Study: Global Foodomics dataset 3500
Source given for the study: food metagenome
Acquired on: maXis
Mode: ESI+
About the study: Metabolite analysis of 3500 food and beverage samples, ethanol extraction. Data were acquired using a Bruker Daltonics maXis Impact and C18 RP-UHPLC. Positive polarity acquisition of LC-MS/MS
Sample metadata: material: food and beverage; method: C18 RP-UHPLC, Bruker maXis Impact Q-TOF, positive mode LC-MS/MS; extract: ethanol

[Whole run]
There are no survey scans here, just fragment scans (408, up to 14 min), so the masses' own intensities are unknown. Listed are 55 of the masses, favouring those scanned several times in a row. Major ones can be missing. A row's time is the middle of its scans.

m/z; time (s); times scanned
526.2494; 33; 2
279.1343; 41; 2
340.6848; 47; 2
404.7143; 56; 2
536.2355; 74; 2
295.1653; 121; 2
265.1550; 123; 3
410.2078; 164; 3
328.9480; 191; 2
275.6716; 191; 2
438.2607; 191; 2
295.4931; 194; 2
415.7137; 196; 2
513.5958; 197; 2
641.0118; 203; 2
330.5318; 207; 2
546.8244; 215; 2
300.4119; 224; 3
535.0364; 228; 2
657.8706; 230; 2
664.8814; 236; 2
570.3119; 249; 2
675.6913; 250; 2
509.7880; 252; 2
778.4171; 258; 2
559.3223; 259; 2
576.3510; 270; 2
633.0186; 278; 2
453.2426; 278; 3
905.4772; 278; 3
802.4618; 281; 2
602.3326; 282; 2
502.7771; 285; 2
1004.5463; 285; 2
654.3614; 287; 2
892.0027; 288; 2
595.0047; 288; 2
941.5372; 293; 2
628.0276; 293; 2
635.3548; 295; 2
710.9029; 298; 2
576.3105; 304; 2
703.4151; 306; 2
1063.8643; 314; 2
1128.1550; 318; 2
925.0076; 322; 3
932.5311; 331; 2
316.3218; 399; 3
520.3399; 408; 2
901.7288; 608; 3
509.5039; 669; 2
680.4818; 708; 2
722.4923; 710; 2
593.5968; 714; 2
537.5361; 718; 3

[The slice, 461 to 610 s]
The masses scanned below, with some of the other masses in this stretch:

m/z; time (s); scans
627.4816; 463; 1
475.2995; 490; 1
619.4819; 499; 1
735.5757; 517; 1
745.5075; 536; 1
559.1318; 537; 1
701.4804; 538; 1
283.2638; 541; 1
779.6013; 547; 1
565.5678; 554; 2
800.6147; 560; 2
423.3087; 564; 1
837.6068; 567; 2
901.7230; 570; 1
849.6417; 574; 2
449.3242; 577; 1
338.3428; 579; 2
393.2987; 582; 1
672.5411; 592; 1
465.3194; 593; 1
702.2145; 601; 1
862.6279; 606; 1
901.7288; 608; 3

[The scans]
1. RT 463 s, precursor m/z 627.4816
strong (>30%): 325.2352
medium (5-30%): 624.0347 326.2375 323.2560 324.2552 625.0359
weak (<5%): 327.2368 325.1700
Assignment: Peaks explained: 325.2352 C17H34NaO4+, 323.2560 C18H36NaO3+. Best ion formula, uncertain: C34H68NaO8+. (p = 0.76)

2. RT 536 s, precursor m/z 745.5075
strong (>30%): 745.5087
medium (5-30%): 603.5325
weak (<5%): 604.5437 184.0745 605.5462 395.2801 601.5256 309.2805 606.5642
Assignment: Likely formula C38H74O12 ([M+Na]+, ion C38H74NaO12+). Another ion of the same compound would help confirm this. (p = 0.80)

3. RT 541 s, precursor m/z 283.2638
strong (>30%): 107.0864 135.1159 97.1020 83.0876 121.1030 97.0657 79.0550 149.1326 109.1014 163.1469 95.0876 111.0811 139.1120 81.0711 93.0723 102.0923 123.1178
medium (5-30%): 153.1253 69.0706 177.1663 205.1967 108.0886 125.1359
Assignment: Assigned product ions: 149.1326 C11H17+, 109.1014 C8H13+, 107.0864 C8H11+, 97.1020 C7H13+, 97.0657 C6H9O+, 79.0550 C6H7+. Likely formula C18H34O2 ([M+H]+, ion C18H35O2+).

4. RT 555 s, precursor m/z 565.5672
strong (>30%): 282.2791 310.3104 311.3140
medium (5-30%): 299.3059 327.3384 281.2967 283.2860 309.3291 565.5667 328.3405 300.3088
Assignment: Assigned ions: 310.3104 C20H40NO+, 282.2791 C18H36NO+. Tentatively N-[2-(hexadecanoylamino)ethyl]octadecanamide, CCCCCCCCCCCCCCCCCC(=O)NCCNC(=O)CCCCCCCCCCCCCCC or a related isomer (C36H72N2O2, [M+H]+). (p = 0.52). Class: Fatty Acyls.
Candidates for C36H72N2O2 [M+H]+, with the chance of each: N-[2-(hexadecanoylamino)ethyl]octadecanamide, CCCCCCCCCCCCCCCCCC(=O)NCCNC(=O)CCCCCCCCCCCCCCC 0.43 | other 0.57

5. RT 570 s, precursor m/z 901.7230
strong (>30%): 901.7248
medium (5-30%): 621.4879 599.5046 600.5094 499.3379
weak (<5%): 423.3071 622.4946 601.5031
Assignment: Best ion formula, uncertain: C57H98NaO6+.

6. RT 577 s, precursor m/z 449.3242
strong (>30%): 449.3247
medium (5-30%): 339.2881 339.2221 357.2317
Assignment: Best ion formula, uncertain: C25H46NaO5+. (p = 0.64)

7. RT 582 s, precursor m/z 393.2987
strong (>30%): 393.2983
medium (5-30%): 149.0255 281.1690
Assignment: Ion formula C22H42NaO4+; adduct and structure open. A better scan would help confirm this.

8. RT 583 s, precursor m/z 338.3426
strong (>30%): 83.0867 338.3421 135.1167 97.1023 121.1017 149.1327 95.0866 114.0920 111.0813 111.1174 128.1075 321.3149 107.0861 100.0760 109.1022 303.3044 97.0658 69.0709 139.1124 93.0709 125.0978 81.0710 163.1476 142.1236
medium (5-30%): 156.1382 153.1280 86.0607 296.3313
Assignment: Losses from the precursor: C2H2O to 296.3313. Likely formula C22H43NO ([M+H]+, ion C22H44NO+). (p = 0.97) Class: Fatty Acyls.

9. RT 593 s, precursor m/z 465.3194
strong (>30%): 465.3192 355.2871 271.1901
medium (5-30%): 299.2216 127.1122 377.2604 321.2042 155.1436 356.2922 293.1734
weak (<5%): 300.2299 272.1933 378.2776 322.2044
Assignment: Ion formula C25H46NaO6+; adduct and structure open. (p = 0.99) Class: Glycerolipids.

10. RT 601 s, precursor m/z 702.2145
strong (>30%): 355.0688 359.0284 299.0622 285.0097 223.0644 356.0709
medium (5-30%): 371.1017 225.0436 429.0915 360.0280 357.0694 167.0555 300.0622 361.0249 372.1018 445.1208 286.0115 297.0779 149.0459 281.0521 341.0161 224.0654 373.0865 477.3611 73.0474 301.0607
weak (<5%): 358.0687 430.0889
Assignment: Likely siloxane background ion. (p = 0.95)

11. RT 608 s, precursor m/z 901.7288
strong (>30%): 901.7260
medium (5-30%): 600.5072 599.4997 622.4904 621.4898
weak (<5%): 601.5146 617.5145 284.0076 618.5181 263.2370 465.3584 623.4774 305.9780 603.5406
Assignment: Assigned ions: 599.4997 C37H68NaO4+, 263.2370 C18H31O+. Best ion formula, uncertain: C57H98NaO6+.

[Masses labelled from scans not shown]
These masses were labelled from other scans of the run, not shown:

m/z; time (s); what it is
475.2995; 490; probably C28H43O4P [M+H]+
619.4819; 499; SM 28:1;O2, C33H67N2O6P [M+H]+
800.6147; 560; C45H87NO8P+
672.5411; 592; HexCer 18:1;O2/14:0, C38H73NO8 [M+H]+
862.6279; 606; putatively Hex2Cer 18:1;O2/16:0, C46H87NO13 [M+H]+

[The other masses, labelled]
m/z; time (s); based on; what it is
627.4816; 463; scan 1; tentatively C34H68NaO8+
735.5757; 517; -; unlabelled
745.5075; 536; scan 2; probably C38H74O12 [M+Na]+
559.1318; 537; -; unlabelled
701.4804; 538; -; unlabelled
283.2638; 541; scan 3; probably C18H34O2 [M+H]+
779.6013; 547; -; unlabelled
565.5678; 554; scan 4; tentatively N-[2-(hexadecanoylamino)ethyl]octadecanamide or an isomer, C36H72N2O2 [M+H]+, usually a lab contaminant
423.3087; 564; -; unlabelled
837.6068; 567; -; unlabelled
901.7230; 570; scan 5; tentatively C57H98NaO6+
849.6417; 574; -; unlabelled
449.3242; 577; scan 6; tentatively C25H46NaO5+
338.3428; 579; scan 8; probably C22H43NO [M+H]+
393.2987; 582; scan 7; probably C22H42NaO4+
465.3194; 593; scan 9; C25H46NaO6+
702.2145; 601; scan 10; probably a siloxane background ion
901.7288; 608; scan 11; tentatively C57H98NaO6+